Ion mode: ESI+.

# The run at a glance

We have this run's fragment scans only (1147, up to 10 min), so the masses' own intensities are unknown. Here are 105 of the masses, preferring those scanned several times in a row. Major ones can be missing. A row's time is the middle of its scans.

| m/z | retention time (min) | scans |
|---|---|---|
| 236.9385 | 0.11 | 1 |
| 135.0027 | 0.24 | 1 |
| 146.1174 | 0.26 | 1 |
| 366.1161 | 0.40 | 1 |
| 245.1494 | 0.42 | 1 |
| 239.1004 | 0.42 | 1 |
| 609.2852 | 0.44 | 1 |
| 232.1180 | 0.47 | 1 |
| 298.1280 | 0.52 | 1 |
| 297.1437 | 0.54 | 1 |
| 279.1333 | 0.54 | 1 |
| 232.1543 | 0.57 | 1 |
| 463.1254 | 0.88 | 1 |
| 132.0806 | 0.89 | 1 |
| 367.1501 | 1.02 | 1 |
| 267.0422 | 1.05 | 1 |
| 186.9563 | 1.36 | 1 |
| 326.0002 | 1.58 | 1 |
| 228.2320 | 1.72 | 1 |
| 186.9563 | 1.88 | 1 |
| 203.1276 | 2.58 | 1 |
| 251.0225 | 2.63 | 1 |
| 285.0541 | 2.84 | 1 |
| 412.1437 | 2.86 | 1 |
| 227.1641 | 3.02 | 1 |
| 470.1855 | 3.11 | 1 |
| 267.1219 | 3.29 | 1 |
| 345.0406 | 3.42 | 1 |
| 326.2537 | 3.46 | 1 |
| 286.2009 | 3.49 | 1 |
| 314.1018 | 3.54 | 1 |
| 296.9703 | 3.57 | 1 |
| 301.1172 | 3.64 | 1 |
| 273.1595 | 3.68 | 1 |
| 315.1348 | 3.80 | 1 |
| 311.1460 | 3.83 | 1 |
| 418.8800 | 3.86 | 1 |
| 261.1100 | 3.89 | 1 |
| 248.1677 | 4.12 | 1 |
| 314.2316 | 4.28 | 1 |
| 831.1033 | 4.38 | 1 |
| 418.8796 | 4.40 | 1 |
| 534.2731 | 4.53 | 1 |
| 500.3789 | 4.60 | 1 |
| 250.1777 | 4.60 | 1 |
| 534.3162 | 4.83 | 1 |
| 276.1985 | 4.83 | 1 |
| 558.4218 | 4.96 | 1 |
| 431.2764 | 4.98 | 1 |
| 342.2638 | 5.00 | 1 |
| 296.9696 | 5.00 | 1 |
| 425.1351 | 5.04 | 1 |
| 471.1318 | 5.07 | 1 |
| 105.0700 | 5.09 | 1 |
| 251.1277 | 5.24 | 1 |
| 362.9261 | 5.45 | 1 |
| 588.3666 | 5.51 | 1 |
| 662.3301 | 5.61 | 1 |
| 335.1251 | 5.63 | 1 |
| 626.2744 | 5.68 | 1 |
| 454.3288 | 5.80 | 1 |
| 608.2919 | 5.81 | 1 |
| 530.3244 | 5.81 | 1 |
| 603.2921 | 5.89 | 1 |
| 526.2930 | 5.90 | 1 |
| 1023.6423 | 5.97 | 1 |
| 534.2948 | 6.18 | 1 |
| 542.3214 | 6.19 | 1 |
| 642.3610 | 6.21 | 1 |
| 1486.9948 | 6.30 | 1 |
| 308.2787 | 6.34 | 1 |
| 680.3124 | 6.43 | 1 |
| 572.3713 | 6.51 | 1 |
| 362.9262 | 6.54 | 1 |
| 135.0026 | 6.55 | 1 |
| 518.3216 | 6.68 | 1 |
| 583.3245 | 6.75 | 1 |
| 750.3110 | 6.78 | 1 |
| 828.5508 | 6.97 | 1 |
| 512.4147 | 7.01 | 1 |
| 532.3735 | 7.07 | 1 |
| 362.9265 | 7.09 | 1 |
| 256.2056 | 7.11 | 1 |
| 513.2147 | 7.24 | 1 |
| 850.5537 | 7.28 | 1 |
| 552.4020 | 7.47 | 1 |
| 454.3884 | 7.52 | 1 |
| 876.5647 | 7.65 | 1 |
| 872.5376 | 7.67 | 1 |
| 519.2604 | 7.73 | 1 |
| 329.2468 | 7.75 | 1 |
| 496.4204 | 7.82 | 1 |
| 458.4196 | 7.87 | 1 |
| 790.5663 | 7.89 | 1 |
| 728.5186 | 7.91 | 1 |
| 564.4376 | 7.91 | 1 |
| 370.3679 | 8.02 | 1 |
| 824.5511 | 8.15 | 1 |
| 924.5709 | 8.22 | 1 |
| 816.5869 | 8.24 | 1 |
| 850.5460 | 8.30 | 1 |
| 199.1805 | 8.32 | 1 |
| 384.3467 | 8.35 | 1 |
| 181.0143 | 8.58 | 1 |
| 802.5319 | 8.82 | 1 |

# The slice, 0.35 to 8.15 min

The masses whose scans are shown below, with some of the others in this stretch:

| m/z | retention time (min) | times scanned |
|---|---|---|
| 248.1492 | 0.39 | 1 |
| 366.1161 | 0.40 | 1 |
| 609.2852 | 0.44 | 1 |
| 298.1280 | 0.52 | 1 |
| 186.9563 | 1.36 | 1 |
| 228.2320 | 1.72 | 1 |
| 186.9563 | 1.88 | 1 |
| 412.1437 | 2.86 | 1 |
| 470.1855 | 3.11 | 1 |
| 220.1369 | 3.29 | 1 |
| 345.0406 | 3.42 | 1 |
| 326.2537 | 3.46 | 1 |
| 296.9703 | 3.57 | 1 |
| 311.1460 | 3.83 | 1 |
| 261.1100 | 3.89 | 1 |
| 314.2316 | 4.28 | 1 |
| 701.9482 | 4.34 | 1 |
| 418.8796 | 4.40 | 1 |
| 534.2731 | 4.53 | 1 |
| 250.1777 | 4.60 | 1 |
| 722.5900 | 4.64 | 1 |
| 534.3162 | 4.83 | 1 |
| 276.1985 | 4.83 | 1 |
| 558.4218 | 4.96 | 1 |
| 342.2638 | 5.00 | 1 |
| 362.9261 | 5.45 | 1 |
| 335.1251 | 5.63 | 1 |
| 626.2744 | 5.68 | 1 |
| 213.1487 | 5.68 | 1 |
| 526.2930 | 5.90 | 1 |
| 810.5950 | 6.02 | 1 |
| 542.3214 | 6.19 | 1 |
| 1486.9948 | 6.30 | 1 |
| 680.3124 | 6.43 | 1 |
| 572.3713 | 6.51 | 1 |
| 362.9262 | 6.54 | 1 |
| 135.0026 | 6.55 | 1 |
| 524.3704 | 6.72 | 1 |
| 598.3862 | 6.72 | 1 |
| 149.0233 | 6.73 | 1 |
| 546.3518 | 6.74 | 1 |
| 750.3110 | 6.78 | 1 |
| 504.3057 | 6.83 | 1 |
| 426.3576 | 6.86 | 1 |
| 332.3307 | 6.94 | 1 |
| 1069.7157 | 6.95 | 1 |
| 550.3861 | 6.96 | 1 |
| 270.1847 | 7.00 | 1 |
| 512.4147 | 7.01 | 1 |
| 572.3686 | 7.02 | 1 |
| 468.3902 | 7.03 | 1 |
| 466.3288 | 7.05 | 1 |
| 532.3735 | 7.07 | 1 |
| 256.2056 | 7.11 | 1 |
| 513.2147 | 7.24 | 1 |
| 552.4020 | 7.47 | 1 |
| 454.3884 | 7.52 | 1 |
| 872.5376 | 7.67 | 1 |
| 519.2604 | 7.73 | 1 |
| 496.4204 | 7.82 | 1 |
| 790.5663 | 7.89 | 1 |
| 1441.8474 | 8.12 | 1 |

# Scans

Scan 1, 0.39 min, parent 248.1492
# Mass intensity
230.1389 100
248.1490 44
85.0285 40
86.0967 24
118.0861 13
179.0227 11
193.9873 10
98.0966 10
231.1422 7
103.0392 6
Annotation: Tentatively the lipid CAR 4:0;O (C11H21NO5, [M+H]+).
Fragment ions:
  m/z 85.0285 C4H5O2+
  m/z 86.0967 C5H12N+
  m/z 98.0966 C6H12N+
  m/z 103.0392 C4H7O3+
  m/z 118.0861 C5H12NO2+
  m/z 230.1389 C11H20NO4+
  m/z 248.1490 precursor

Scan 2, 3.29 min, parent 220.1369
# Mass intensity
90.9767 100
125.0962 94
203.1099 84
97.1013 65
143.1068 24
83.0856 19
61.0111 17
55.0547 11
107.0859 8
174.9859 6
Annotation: Ion formula C10H22NO2S+; adduct and structure open. Likely class: Lactones.
Fragment ions:
  m/z 55.0547 C4H7+
  m/z 61.0111 C2H5S+
  m/z 83.0856 C6H11+
  m/z 97.1013 C7H13+
  m/z 107.0859 C8H11+
  m/z 125.0962 C8H13O+
  m/z 143.1068 C8H15O2+
  m/z 203.1099 C10H19O2S+

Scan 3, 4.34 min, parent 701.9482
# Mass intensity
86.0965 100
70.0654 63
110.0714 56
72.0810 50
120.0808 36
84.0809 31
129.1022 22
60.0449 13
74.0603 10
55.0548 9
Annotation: Small ions: 129.1022 C6H13N2O+, 120.0808 C8H10N+, 110.0714 C5H8N3+, 86.0965 C5H12N+, 84.0809 C5H10N+, 74.0603 C3H8NO+, 72.0810 C4H10N+, 70.0654 C4H8N+, 60.0449 C2H6NO+, 55.0548 C4H7+.

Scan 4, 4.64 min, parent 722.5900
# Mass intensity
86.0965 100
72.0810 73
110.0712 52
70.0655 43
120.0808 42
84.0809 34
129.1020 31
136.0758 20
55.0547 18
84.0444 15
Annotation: Small ions: 136.0758 C8H10NO+, 129.1020 C6H13N2O+, 120.0808 C8H10N+, 110.0712 C5H8N3+, 86.0965 C5H12N+, 84.0809 C5H10N+, 84.0444 C4H6NO+, 72.0810 C4H10N+, 70.0655 C4H8N+, 55.0547 C4H7+. Tentative formulas, best first: C38H80N3O9+ 0.09.

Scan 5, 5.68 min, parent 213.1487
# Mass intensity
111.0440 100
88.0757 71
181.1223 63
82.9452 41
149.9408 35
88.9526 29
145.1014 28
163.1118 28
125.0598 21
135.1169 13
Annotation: Ion C12H21O3+, likely [M+H]+ of C12H20O3; structure open.
Structure candidates for C12H20O3 [M+H]+, most likely first:
  3-hexylidene-4-methoxy-5-methyloxolan-2-one, CCCCCC=C1C(=O)OC(C)C1OC, p=0.06
  3-hexan-2-yl-4-(methoxymethyl)-2H-furan-5-one, CCCCC(C)C1=C(COC)C(=O)OC1, p=0.04
  5-methoxy-3,4-dimethyl-5-pentylfuran-2-one, CCCCCC1(OC)OC(=O)C(C)=C1C, p=0.04
  something else, p=0.86
Fragment ions:
  m/z 111.0440 C6H7O2+
  m/z 125.0598 C7H9O2+
  m/z 135.1169 C10H15+
  m/z 145.1014 C11H13+
  m/z 163.1118 C11H15O+
  m/z 181.1223 C11H17O2+

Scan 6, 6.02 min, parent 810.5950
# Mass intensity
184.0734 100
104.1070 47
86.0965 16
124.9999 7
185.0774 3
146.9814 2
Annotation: Small ions: 104.1070 C5H14NO+, 86.0965 C5H12N+.

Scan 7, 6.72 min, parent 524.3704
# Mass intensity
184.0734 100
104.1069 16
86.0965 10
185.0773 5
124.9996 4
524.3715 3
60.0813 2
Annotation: Fragments are those of a lysophosphatidylcholine. Mass fits LPC 18:0, C26H54NO7P, as [M+H]+. The spectrum gives chain length, not branching or attachment site.
Fragment ions:
  m/z 86.0965 C5H12N+
  m/z 104.1069 C5H14NO+
  m/z 184.0734 C5H15NO4P+
  m/z 524.3715 precursor

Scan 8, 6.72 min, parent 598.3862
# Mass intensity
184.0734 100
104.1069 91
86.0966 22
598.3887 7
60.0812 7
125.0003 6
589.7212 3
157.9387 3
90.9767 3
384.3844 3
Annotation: LPC 24:5, C32H56NO7P, [M+H]+; lysophosphatidylcholine by its class-specific fragments.
Fragment ions:
  m/z 60.0812 C3H10N+
  m/z 86.0966 C5H12N+
  m/z 104.1069 C5H14NO+
  m/z 125.0003 C2H6O4P+
  m/z 184.0734 C5H15NO4P+
  m/z 598.3887 precursor

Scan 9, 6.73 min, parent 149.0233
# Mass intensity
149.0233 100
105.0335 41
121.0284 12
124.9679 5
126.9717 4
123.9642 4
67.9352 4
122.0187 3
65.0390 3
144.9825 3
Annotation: Ion formula C8H5O3+; adduct and structure open.
Fragment ions:
  m/z 65.0390 C5H5+
  m/z 105.0335 C7H5O+
  m/z 121.0284 C7H5O2+
  m/z 149.0233 precursor

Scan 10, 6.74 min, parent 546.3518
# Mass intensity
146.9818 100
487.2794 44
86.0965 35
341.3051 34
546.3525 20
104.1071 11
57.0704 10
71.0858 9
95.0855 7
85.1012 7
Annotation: Appears at about the same time as scan 7, and the two masses fit one molecule, C26H54NO7P, as [M+H]+ there and [M+Na]+ here. The ion is then C26H54NNaO7P+.
Fragment ions:
  m/z 57.0704 C4H9+
  m/z 71.0858 C5H11+
  m/z 85.1012 C6H13+
  m/z 86.0965 C5H12N+
  m/z 95.0855 C7H11+
  m/z 104.1071 C5H14NO+
  m/z 146.9818 C2H5NaO4P+
  m/z 341.3051 C21H41O3+
  m/z 487.2794 C23H45NaO7P+
  m/z 546.3525 precursor

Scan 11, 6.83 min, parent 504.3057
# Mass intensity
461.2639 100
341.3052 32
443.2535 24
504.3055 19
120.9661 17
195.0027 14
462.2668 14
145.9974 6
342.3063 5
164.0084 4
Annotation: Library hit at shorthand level: LPE 18:0 | C23H48NO7P | [M+Na]+. Compound class: lysophosphatidylethanolamine.
Fragment ions:
  m/z 145.9974 C2H6NNaO3P+
  m/z 164.0084 C2H8NNaO4P+
  m/z 195.0027 C3H9NaO6P+
  m/z 341.3052 C21H41O3+
  m/z 443.2535 C21H41NaO6P+
  m/z 461.2639 C21H43NaO7P+
  m/z 504.3055 precursor

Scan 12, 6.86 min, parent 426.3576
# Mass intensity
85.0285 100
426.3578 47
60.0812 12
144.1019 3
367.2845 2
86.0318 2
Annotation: Ion formula C25H48NO4+; adduct and structure open.
Fragment ions:
  m/z 60.0812 C3H10N+
  m/z 85.0285 C4H5O2+
  m/z 426.3578 precursor

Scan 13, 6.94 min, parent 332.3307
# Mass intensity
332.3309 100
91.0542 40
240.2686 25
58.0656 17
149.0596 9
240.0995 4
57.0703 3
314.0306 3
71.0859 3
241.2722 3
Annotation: Benzyl-dimethyl-tetradecylammonium, CCCCCCCCCCCCCC[N+](C)(C)Cc1ccccc1 or a close isomer (C23H42N, [M]+). Likely class: Benzene and substituted derivatives.
Fragment ions:
  m/z 57.0703 C4H9+
  m/z 58.0656 C3H8N+
  m/z 71.0859 C5H11+
  m/z 91.0542 C7H7+
  m/z 240.2686 C16H34N+
  m/z 332.3309 precursor

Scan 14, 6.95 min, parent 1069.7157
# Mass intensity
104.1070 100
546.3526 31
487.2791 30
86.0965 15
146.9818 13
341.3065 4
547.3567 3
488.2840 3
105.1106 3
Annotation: Ion formula C52H108N2NaO14P2+; adduct and structure open. Likely class: Glycerophospholipids.
Fragment ions:
  m/z 86.0965 C5H12N+
  m/z 104.1070 C5H14NO+
  m/z 146.9818 C2H5NaO4P+

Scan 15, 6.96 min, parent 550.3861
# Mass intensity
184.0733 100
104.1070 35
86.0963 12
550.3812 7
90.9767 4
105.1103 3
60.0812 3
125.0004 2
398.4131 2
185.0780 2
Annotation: Fragments are those of a lysophosphatidylcholine. Mass fits LPC 20:1, C28H56NO7P, as [M+H]+.
Fragment ions:
  m/z 86.0963 C5H12N+
  m/z 104.1070 C5H14NO+
  m/z 184.0733 C5H15NO4P+
  m/z 550.3812 precursor

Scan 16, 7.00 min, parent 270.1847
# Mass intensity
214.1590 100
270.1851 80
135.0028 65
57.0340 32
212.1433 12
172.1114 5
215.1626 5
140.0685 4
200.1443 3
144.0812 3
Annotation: Ion C18H24NO+, likely [M+H]+ of C18H23NO; structure open.
Fragment ions:
  m/z 57.0340 C3H5O+
  m/z 172.1114 C12H14N+
  m/z 212.1433 C15H18N+
  m/z 214.1590 C15H20N+
  m/z 270.1851 precursor

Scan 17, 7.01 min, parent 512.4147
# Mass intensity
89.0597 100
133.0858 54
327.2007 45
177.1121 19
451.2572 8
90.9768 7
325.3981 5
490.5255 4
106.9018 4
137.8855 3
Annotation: Ion C26H58NO8+, likely [M+NH4]+ of C26H54O8; structure open. Likely class: Organooxygen compounds.
Fragment ions:
  m/z 89.0597 C4H9O2+
  m/z 133.0858 C6H13O3+
  m/z 177.1121 C8H17O4+
  m/z 327.2007 C14H31O8+

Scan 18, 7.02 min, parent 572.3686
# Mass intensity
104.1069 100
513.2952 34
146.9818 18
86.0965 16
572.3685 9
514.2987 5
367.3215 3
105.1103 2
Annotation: Elutes with scan 15, and together they fit one molecule, C28H56NO7P, as [M+H]+ there and [M+Na]+ here. The ion is then C28H56NNaO7P+.
Fragment ions:
  m/z 86.0965 C5H12N+
  m/z 104.1069 C5H14NO+
  m/z 146.9818 C2H5NaO4P+
  m/z 513.2952 C25H47NaO7P+
  m/z 572.3685 precursor

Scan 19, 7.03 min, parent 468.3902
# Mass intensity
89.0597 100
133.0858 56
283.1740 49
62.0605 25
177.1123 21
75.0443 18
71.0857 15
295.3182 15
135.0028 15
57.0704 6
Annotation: Ion formula C24H54NO7+; adduct and structure open. Likely class: Organooxygen compounds.
Fragment ions:
  m/z 57.0704 C4H9+
  m/z 71.0857 C5H11+
  m/z 75.0443 C3H7O2+
  m/z 283.1740 C12H27O7+

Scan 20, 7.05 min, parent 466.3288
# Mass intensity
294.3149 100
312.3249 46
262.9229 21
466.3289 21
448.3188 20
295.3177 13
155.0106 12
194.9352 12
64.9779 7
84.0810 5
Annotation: Ion C23H49NO6P+, likely [M+H]+ of C23H48NO6P; structure open. Likely class: Glycerophospholipids.
Structure candidates for C23H48NO6P [M+H]+, most likely first:
  CCCCCCCCC=CCCCCCCCCNCCOP(=O)(O)OCC(O)CO (in silico), p=0.09
  something else, p=0.91
Fragment ions:
  m/z 84.0810 C5H10N+
  m/z 155.0106 C3H8O5P+
  m/z 294.3149 C20H40N+
  m/z 312.3249 C20H42NO+
  m/z 448.3188 C23H47NO5P+
  m/z 466.3289 precursor

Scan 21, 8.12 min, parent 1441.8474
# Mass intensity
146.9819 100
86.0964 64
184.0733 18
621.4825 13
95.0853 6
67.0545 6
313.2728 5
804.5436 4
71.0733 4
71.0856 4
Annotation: Small ions: 95.0853 C7H11+, 86.0964 C5H12N+, 67.0545 C5H7+.

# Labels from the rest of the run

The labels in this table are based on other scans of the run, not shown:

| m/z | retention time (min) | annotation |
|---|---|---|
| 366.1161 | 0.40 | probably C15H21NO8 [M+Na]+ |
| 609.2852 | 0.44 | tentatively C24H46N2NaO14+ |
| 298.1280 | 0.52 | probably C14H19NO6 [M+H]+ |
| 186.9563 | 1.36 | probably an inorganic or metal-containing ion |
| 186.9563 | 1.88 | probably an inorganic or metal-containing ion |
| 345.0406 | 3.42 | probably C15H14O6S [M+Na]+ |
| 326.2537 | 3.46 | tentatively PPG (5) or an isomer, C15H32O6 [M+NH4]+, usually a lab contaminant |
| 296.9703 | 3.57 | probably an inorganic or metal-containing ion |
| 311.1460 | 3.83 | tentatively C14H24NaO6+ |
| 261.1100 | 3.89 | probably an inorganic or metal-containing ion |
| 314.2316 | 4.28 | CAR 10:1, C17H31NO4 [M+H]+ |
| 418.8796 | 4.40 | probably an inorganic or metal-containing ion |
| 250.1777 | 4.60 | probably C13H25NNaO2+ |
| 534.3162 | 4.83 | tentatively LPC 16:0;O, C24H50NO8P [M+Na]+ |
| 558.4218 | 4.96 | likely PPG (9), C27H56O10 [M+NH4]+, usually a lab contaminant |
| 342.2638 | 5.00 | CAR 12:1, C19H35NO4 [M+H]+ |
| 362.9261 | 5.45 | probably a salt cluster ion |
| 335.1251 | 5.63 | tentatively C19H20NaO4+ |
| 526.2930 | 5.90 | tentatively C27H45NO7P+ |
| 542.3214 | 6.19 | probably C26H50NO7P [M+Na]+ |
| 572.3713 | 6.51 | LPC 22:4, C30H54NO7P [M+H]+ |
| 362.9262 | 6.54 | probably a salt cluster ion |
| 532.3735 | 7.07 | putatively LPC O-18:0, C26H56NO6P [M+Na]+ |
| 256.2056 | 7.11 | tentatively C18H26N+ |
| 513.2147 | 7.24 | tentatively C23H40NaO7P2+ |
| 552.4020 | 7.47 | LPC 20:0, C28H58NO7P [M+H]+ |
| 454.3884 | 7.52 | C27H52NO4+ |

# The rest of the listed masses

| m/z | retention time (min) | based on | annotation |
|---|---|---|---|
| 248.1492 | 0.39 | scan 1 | tentatively CAR 4:0;O, C11H21NO5 [M+H]+ |
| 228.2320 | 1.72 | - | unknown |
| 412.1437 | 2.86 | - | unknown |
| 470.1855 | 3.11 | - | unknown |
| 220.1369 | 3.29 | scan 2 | C10H22NO2S+ |
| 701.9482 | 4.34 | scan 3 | unknown |
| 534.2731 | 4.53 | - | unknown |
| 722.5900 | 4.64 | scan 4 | unknown |
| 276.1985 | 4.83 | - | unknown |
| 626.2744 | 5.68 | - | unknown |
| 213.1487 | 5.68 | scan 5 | probably C12H20O3 [M+H]+ |
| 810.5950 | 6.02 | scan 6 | unknown |
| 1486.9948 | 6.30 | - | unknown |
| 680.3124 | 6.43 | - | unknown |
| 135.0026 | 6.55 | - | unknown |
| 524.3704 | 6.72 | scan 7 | LPC 18:0, C26H54NO7P [M+H]+ |
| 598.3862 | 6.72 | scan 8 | LPC 24:5, C32H56NO7P [M+H]+ |
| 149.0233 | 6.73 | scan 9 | C8H5O3+ |
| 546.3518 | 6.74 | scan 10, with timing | probably [M+Na]+ of the molecule that gives 524.3704 (LPC 18:0) |
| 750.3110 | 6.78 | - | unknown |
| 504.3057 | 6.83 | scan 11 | putatively LPE 18:0, C23H48NO7P [M+Na]+ |
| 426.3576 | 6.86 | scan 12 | C25H48NO4+ |
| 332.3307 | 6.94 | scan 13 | Benzyl-dimethyl-tetradecylammonium or an isomer, C23H42N [M]+, usually a lab contaminant |
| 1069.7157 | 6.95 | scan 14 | C52H108N2NaO14P2+ |
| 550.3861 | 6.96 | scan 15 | LPC 20:1, C28H56NO7P [M+H]+ |
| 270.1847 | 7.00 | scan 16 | probably C18H23NO [M+H]+ |
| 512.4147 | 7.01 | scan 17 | probably C26H54O8 [M+NH4]+ |
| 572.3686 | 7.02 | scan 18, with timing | probably [M+Na]+ of the molecule that gives 550.3861 (LPC 20:1) |
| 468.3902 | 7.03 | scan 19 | C24H54NO7+ |
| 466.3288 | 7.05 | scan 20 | probably C23H48NO6P [M+H]+ |
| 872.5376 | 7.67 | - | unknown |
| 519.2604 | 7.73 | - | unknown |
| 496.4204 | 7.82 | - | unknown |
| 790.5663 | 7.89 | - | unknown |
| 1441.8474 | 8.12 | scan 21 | unknown |

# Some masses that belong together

- At 6.72 min, 2 masses probably come from one molecule, LPC 18:0 (C26H54NO7P): 524.3704 [M+H]+ and 546.3518 [M+Na]+.
- At 6.96 min, 2 masses probably come from one molecule, LPC 20:1 (C28H56NO7P): 550.3861 [M+H]+ and 572.3686 [M+Na]+.